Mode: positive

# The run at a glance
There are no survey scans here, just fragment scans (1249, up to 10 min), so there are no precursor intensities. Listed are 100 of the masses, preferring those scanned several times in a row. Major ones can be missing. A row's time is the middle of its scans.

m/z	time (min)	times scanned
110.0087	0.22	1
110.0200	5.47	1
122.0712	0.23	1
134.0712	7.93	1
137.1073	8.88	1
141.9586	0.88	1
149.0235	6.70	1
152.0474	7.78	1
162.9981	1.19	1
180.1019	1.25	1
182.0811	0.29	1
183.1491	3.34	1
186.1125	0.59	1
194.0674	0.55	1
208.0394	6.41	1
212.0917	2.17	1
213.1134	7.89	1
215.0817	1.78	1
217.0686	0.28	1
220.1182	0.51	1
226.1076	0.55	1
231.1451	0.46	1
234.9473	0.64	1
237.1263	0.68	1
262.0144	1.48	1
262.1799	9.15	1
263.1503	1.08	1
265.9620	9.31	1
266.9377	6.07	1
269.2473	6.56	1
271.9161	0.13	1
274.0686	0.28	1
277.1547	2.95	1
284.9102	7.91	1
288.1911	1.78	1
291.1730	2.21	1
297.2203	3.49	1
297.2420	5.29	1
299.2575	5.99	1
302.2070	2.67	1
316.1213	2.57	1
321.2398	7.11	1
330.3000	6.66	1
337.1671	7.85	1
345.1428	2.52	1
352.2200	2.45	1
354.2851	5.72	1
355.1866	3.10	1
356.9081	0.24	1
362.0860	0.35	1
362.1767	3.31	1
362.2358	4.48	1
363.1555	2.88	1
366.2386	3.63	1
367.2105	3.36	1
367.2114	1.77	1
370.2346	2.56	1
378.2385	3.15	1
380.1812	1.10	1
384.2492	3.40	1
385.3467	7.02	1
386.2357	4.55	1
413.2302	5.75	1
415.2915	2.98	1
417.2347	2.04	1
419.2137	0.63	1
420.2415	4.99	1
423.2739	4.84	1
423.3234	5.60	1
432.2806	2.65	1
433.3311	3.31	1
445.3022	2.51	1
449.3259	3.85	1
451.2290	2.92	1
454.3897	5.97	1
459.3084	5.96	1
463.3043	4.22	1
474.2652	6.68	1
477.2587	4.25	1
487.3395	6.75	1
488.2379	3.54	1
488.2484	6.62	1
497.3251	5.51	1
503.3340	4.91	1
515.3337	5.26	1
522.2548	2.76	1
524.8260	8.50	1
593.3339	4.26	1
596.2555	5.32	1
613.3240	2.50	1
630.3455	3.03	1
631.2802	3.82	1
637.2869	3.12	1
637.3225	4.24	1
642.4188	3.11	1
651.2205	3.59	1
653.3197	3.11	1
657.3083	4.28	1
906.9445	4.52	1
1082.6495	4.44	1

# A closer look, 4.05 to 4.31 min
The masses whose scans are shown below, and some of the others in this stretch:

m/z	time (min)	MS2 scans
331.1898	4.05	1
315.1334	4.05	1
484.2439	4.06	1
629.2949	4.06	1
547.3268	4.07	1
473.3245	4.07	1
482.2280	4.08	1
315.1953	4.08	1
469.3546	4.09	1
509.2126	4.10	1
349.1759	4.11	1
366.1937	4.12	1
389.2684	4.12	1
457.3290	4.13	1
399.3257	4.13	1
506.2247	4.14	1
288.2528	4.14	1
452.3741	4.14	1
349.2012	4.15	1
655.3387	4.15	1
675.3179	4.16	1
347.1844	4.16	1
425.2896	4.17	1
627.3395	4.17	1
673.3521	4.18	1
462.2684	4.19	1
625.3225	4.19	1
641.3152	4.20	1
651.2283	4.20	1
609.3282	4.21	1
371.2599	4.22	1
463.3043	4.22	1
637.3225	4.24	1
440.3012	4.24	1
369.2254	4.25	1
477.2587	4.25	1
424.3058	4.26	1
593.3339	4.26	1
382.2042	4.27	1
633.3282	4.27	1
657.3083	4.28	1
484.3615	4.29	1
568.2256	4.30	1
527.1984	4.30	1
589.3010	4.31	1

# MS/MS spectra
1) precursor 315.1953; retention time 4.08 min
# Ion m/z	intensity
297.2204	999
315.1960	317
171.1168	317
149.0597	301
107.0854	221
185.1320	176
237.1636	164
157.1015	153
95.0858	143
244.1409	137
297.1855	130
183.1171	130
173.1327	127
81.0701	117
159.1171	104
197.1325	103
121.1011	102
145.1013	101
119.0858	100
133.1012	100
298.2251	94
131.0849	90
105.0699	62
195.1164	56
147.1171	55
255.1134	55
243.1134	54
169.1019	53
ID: Composition C20H27O3+; not identified further. Confidence 1.00.
Peaks: 81.0701: C6H9+ | 95.0858: C7H11+ | 105.0699: C8H9+ | 107.0854: C8H11+ | 119.0858: C9H11+ | 121.1011: C9H13+ | 131.0849: C10H11+ | 133.1012: C10H13+ | 145.1013: C11H13+ | 147.1171: C11H15+ | 149.0597: C9H9O2+ | 157.1015: C12H13+ | 159.1171: C12H15+ | 169.1019: C13H13+ | 171.1168: C13H15+ | 173.1327: C13H17+ | 183.1171: C14H15+ | 185.1320: C14H17+ | 195.1164: C15H15+ | 197.1325: C15H17+ | 237.1636: C18H21+ | 297.1855: C20H25O2+ | 315.1960: precursor

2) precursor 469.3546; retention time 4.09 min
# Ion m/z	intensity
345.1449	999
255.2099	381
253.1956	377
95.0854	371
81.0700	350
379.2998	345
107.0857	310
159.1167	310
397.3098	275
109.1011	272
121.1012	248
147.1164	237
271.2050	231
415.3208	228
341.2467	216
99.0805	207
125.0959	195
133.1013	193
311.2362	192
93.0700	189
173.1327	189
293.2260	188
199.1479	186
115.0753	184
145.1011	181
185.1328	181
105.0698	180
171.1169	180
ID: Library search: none. No formula scored well. Low-mass fragments fit 173.1327 C13H17+, 171.1169 C13H15+, 159.1167 C12H15+, 147.1164 C11H15+, 145.1011 C11H13+, 133.1013 C10H13+, 121.1012 C9H13+, 115.0753 C6H11O2+, 109.1011 C8H13+, 107.0857 C8H11+, 105.0698 C8H9+, 99.0805 C6H11O+, 95.0854 C7H11+, 93.0700 C7H9+, 81.0700 C6H9+.

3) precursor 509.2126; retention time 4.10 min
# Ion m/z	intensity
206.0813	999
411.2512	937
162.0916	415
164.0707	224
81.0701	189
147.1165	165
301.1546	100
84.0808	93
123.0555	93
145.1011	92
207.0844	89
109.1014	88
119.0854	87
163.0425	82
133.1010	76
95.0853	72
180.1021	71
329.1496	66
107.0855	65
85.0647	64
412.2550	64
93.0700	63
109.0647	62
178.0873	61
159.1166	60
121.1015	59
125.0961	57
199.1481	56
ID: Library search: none. No formula scored well. Low-mass fragments fit 159.1166 C12H15+, 147.1165 C11H15+, 145.1011 C11H13+, 133.1010 C10H13+, 125.0961 C8H13O+, 123.0555 C6H7N2O+, 121.1015 C9H13+, 119.0854 C9H11+, 109.1014 C8H13+, 109.0647 C7H9O+, 107.0855 C8H11+, 95.0853 C7H11+, 93.0700 C7H9+, 84.0808 C5H10N+, 81.0701 C6H9+.

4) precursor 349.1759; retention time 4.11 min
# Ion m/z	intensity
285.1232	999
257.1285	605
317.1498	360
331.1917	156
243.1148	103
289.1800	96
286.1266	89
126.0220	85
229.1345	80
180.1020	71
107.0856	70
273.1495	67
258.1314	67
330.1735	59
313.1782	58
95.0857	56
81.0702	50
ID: Ion C18H25N2O5+, likely [M+H]+ of C18H24N2O5; structure open. Confidence 0.86.
Peaks: 81.0702: C6H9+ | 95.0857: C7H11+ | 107.0856: C8H11+ | 180.1020: C10H14NO2+ | 229.1345: C14H17N2O+ | 257.1285: C15H17N2O2+ | 273.1495: C17H21O3+ | 285.1232: C16H17N2O3+ | 317.1498: C17H21N2O4+

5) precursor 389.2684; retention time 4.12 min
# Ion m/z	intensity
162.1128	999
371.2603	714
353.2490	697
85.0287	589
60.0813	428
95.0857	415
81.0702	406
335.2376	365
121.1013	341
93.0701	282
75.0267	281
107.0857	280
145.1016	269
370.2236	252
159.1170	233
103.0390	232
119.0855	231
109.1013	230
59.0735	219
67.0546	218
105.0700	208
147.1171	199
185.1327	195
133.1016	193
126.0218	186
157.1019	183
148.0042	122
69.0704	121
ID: Ion C24H37O4+, likely [M+H]+ of C24H36O4; structure open. Confidence 0.73. Class: Steroids and steroid derivatives.
Peaks: 67.0546: C5H7+ | 69.0704: C5H9+ | 81.0702: C6H9+ | 85.0287: C4H5O2+ | 93.0701: C7H9+ | 95.0857: C7H11+ | 103.0390: C4H7O3+ | 105.0700: C8H9+ | 107.0857: C8H11+ | 109.1013: C8H13+ | 119.0855: C9H11+ | 121.1013: C9H13+ | 133.1016: C10H13+ | 145.1016: C11H13+ | 147.1171: C11H15+ | 157.1019: C12H13+ | 159.1170: C12H15+ | 185.1327: C14H17+ | 335.2376: C24H31O+ | 353.2490: C24H33O2+
Possible structures for C24H36O4 [M+H]+ (probability): 3,12-Diketocholanic acid, CC(CCC(=O)O)C1CCC2C3CCC4CC(=O)CCC4(C)C3CC(=O)C12C 34% | 3,7-Diketocholanic acid, CC(CCC(=O)O)C1CCC2C3C(=O)CC4CC(=O)CCC4(C)C3CCC12C 7% | 3,6-Diketocholanic acid, CC(CCC(=O)O)C1CCC2C3CC(=O)C4CC(=O)CCC4(C)C3CCC12C 4% | CC1OC(=O)C=C1C1CCC2(O)C3CCC4CC(O)CCC4(C)C3CCC12C 3% | none of these 52%

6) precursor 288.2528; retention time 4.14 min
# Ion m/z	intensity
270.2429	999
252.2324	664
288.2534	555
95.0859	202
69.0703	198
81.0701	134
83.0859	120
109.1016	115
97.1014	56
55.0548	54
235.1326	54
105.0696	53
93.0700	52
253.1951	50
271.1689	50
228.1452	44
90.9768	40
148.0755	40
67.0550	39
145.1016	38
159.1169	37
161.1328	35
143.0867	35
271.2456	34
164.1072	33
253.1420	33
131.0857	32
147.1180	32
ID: Tentatively the lipid SPB 16:1;O3 (C16H33NO3, [M+H]+). Confidence 0.51.
Peaks: 55.0548: C4H7+ | 69.0703: C5H9+ | 81.0701: C6H9+ | 83.0859: C6H11+ | 93.0700: C7H9+ | 95.0859: C7H11+ | 97.1014: C7H13+ | 105.0696: C8H9+ | 109.1016: C8H13+ | 252.2324: C16H30NO+ | 270.2429: C16H32NO2+ | 288.2534: precursor

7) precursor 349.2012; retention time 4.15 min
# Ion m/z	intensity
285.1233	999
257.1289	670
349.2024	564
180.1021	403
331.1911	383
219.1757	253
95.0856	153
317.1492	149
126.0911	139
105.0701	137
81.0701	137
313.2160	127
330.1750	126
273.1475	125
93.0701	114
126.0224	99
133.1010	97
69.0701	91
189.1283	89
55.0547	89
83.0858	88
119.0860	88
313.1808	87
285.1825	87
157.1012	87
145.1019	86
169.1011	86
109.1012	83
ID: Ion C20H29O5+, likely [M+H]+ of C20H28O5; structure open. Much of the strong signal is not assigned to this ion.

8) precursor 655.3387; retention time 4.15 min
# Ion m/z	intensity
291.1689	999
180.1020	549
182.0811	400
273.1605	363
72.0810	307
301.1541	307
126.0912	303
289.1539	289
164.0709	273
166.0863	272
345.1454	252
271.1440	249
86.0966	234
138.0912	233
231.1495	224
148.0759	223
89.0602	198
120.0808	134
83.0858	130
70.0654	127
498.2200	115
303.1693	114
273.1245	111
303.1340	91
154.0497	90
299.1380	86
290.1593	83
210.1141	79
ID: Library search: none. No formula scored well. Low-mass fragments fit 120.0808 C8H10N+, 89.0602 C4H9O2+, 86.0966 C5H12N+, 83.0858 C6H11+, 72.0810 C4H10N+, 70.0654 C4H8N+.

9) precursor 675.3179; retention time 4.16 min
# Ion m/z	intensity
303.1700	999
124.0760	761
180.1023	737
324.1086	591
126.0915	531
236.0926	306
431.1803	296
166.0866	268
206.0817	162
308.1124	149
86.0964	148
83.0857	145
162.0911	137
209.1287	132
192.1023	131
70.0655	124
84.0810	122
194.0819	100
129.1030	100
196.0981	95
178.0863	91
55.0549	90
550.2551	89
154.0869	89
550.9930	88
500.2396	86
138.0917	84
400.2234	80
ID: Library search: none. No formula scored well. Low-mass fragments fit 154.0869 C8H12NO2+, 138.0917 C8H12NO+, 129.1030 C6H13N2O+, 126.0915 C7H12NO+, 124.0760 C7H10NO+, 86.0964 C5H12N+, 84.0810 C5H10N+, 83.0857 C6H11+, 70.0655 C4H8N+, 55.0549 C4H7+.

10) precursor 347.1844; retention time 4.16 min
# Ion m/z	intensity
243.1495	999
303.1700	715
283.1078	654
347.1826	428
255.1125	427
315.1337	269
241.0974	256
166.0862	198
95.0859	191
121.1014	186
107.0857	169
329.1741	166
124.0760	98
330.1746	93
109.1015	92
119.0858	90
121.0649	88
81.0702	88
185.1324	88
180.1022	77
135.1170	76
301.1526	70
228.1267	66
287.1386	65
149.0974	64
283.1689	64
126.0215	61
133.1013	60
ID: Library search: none. No formula scored well. Mass differences fit H2O to 329.1741. Low-mass fragments fit 135.1170 C10H15+, 133.1013 C10H13+, 124.0760 C7H10NO+, 121.1014 C9H13+, 121.0649 C8H9O+, 119.0858 C9H11+, 109.1015 C8H13+, 107.0857 C8H11+, 95.0859 C7H11+, 81.0702 C6H9+.

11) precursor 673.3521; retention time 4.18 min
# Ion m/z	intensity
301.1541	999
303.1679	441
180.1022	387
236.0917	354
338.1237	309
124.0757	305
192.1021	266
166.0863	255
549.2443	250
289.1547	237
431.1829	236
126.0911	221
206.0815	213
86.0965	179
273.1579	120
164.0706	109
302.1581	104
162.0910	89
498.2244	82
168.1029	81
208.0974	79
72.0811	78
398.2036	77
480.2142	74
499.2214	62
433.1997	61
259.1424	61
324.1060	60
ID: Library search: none. No formula scored well. Low-mass fragments fit 168.1029 C9H14NO2+, 124.0757 C7H10NO+, 86.0965 C5H12N+, 72.0811 C4H10N+.

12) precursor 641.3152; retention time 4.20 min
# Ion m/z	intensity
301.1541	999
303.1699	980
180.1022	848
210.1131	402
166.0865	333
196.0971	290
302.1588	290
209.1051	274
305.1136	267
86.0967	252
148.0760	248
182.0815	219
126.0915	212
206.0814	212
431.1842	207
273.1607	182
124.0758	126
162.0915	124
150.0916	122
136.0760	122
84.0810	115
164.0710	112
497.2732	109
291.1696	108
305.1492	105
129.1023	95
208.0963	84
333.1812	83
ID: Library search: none. No formula scored well. Low-mass fragments fit 150.0916 C9H12NO+, 136.0760 C8H10NO+, 129.1023 C6H13N2O+, 126.0915 C7H12NO+, 124.0758 C7H10NO+, 86.0967 C5H12N+, 84.0810 C5H10N+.

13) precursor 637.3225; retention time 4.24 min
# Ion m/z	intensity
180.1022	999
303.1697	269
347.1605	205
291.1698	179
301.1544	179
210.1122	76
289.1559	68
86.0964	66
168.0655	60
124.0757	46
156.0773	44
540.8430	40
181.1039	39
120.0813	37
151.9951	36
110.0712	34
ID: Ion formula probably C30H51N2NaO9P+. This ion alone may not settle the call. Confidence 0.77.
Peaks: 86.0964: C5H12N+ | 124.0757: C7H10NO+ | 168.0655: C8H10NO3+ | 180.1022: C10H14NO2+ | 210.1122: C11H16NO3+

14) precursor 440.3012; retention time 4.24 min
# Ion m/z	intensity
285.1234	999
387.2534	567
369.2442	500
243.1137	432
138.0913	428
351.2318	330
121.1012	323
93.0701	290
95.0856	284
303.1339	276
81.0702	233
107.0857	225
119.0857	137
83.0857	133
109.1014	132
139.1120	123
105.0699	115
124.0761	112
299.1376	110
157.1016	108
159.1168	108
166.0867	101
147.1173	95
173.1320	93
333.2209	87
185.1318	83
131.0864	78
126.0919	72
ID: Ion formula probably C24H42NO6+. Confidence 0.57.
Peaks: 81.0702: C6H9+ | 83.0857: C6H11+ | 93.0701: C7H9+ | 95.0856: C7H11+ | 105.0699: C8H9+ | 107.0857: C8H11+ | 109.1014: C8H13+ | 119.0857: C9H11+ | 121.1012: C9H13+ | 131.0864: C10H11+ | 139.1120: C9H15O+ | 147.1173: C11H15+ | 157.1016: C12H13+ | 159.1168: C12H15+ | 166.0867: C9H12NO2+ | 173.1320: C13H17+ | 185.1318: C14H17+ | 299.1376: C14H21NO6+• | 351.2318: C24H31O2+ | 369.2442: C24H33O3+ | 387.2534: C24H35O4+

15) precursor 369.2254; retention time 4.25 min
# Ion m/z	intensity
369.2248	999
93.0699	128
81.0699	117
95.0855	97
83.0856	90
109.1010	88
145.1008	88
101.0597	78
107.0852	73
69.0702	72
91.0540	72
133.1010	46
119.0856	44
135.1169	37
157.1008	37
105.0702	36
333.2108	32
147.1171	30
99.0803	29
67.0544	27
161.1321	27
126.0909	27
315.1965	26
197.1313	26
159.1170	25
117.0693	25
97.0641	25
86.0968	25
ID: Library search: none. No formula scored well. Low-mass fragments fit 161.1321 C12H17+, 159.1170 C12H15+, 157.1008 C12H13+, 147.1171 C11H15+, 145.1008 C11H13+, 135.1169 C10H15+, 133.1010 C10H13+, 119.0856 C9H11+, 117.0693 C9H9+, 109.1010 C8H13+, 107.0852 C8H11+, 105.0702 C8H9+, 101.0597 C5H9O2+, 95.0855 C7H11+, 93.0699 C7H9+, 91.0540 C7H7+, 86.0968 C5H12N+, 83.0856 C6H11+, 81.0699 C6H9+, 69.0702 C5H9+, 67.0544 C5H7+.

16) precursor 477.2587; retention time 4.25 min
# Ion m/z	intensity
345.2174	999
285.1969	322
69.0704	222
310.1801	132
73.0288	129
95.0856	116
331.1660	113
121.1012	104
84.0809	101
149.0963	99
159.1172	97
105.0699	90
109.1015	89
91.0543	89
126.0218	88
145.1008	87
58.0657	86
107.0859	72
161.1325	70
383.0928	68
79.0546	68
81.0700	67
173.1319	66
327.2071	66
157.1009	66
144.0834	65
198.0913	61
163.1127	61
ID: Ion C25H37N2O7+, likely [M+H]+ of C25H36N2O7; structure open. A better scan would help confirm this. Confidence 0.76.
Peaks: 58.0657: C3H8N+ | 69.0704: C5H9+ | 73.0288: C3H5O2+ | 79.0546: C6H7+ | 81.0700: C6H9+ | 84.0809: C5H10N+ | 91.0543: C7H7+ | 95.0856: C7H11+ | 105.0699: C8H9+ | 107.0859: C8H11+ | 109.1015: C8H13+ | 121.1012: C9H13+ | 145.1008: C11H13+ | 149.0963: C10H13O+ | 157.1009: C12H13+ | 159.1172: C12H15+ | 161.1325: C12H17+ | 163.1127: C11H15O+ | 173.1319: C13H17+ | 198.0913: C13H12NO+ | 285.1969: C18H25N2O+ | 310.1801: C20H24NO2+ | 327.2071: C20H27N2O2+ | 331.1660: C18H23N2O4+ | 345.2174: C20H29N2O3+

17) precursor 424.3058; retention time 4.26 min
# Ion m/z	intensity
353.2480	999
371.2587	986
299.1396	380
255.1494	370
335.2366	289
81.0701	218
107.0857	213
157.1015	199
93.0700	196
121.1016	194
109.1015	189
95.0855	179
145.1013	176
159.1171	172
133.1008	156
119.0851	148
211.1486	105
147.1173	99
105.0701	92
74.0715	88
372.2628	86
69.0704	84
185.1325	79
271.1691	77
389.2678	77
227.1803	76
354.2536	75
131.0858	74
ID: Likely 3-Dehydrocholic acid, CC(CCC(=O)O)C1CCC2C3C(O)CC4CC(=O)CCC4(C)C3CC(O)C12C or a close isomer (C24H38O5, [M+NH4]+). Confidence 0.81. Class: Steroids and steroid derivatives.
Peaks: 69.0704: C5H9+ | 81.0701: C6H9+ | 93.0700: C7H9+ | 95.0855: C7H11+ | 105.0701: C8H9+ | 107.0857: C8H11+ | 109.1015: C8H13+ | 119.0851: C9H11+ | 121.1016: C9H13+ | 131.0858: C10H11+ | 133.1008: C10H13+ | 145.1013: C11H13+ | 147.1173: C11H15+ | 157.1015: C12H13+ | 159.1171: C12H15+ | 185.1325: C14H17+ | 211.1486: C16H19+ | 227.1803: C17H23+ | 335.2366: C24H31O+ | 353.2480: C24H33O2+ | 371.2587: C24H35O3+ | 389.2678: C24H37O4+
Possible structures for C24H38O5 [M+NH4]+ (probability): 3-Dehydrocholic acid, CC(CCC(=O)O)C1CCC2C3C(O)CC4CC(=O)CCC4(C)C3CC(O)C12C 32% | CC(CCC(=O)O)C1CCC2C3C(O)CC4CC(O)CCC4(C)C3C(=O)CC12C 12% | CC(CCC(=O)O)C1CCC2C3CCC4CC(O)CC(=O)C4(C)C3CC(O)C12C 4% | CC(CCC(=O)O)C1CCC2C3C(O)C(=O)C4CC(O)CCC4(C)C3CCC12C 4% | none of these 48%

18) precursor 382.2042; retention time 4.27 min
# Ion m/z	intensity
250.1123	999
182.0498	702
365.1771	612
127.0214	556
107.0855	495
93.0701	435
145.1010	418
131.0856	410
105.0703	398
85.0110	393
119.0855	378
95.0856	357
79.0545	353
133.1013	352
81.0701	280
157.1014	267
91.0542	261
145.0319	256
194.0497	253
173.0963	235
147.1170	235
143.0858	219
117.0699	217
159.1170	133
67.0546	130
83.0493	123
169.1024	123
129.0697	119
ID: Ion formula probably C20H32NO4S+. Confidence 0.70.
Peaks: 67.0546: C5H7+ | 79.0545: C6H7+ | 81.0701: C6H9+ | 83.0493: C5H7O+ | 85.0110: C4H5S+ | 91.0542: C7H7+ | 93.0701: C7H9+ | 95.0856: C7H11+ | 105.0703: C8H9+ | 107.0855: C8H11+ | 117.0699: C9H9+ | 119.0855: C9H11+ | 127.0214: C6H7OS+ | 129.0697: C10H9+ | 131.0856: C10H11+ | 133.1013: C10H13+ | 143.0858: C11H11+ | 145.0319: C6H9O2S+ | 145.1010: C11H13+ | 147.1170: C11H15+ | 157.1014: C12H13+ | 159.1170: C12H15+ | 173.0963: C12H13O+ | 365.1771: C20H29O4S+

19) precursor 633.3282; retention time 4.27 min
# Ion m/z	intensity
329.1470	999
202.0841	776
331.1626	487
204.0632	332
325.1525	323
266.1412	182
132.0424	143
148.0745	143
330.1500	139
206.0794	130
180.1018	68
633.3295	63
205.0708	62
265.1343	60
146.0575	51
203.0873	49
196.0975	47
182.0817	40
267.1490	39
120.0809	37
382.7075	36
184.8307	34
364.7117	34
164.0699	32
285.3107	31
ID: Ion formula probably C33H46N4NaO7+. This ion alone may not settle the call. Confidence 0.66.
Peaks: 132.0424: C6H7NNaO+ | 146.0575: C7H9NNaO+ | 148.0745: C7H8N4+• | 180.1018: C10H14NO2+ | 182.0817: C9H12NO3+ | 196.0975: C10H14NO3+ | 202.0841: C10H13NNaO2+ | 204.0632: C9H11NNaO3+ | 205.0708: C8H13O6+ | 206.0794: C9H13NNaO3+ | 265.1343: C17H17N2O+ | 266.1412: C17H18N2O+• | 633.3295: precursor

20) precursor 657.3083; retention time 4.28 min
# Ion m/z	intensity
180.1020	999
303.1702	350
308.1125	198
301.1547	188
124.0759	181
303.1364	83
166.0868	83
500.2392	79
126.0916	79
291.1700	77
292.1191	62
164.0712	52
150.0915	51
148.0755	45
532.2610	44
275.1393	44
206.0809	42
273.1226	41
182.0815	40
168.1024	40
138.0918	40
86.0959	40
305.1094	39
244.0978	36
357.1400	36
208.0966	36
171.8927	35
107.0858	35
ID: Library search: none. No formula scored well. Low-mass fragments fit 166.0868 C9H12NO2+, 150.0915 C9H12NO+, 126.0916 C7H12NO+, 124.0759 C7H10NO+.

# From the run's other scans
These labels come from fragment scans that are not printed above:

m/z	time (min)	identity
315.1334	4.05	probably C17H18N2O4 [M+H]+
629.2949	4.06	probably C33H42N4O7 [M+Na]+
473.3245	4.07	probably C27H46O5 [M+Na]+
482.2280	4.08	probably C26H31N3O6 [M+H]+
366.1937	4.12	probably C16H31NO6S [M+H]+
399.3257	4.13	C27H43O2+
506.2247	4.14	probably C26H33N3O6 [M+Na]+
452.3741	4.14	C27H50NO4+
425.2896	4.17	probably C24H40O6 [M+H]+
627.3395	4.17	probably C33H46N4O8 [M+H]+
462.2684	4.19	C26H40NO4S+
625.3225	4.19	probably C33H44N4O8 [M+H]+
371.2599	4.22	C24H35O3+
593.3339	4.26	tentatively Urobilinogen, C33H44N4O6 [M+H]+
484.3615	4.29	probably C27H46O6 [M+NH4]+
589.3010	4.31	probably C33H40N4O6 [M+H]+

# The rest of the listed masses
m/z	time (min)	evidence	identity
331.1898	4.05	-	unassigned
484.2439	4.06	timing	probably [M+H]+ of the molecule that gives 506.2247 (C26H33N3O6)
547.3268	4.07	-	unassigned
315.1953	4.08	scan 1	C20H27O3+
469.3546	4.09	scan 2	unassigned
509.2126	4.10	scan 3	unassigned
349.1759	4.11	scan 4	probably C18H24N2O5 [M+H]+
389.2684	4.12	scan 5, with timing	probably [M+H-2H2O]+ of the molecule that gives 425.2896 (C24H40O6)
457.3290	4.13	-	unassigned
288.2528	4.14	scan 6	tentatively SPB 16:1;O3, C16H33NO3 [M+H]+
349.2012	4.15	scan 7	probably C20H28O5 [M+H]+ (the spectrum may be mixed)
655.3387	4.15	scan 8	unassigned
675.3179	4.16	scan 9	unassigned
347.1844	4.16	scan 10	unassigned
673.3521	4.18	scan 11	unassigned
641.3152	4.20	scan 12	unassigned
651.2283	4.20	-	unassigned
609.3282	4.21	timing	probably [M+H-H2O]+ of the molecule that gives 627.3395 (C33H46N4O8)
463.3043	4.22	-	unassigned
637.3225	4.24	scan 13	tentatively C30H51N2NaO9P+
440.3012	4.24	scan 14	tentatively C24H42NO6+
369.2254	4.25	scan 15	unassigned
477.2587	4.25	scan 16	probably C25H36N2O7 [M+H]+
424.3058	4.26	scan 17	likely 3-Dehydrocholic acid or an isomer, C24H38O5 [M+NH4]+
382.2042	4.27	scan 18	tentatively C20H32NO4S+
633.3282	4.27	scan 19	tentatively C33H46N4NaO7+
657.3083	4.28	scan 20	unassigned
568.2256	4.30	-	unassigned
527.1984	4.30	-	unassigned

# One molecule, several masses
- At 4.14 min, 2 masses probably come from one molecule, C26H33N3O6: 506.2247 [M+Na]+ and 484.2439 [M+H]+.
- At 4.17 min, 2 masses probably come from one molecule, C24H40O6: 425.2896 [M+H]+ and 389.2684 [M+H-2H2O]+.
- At 4.17 min, 2 masses probably come from one molecule, C33H46N4O8: 627.3395 [M+H]+ and 609.3282 [M+H-H2O]+.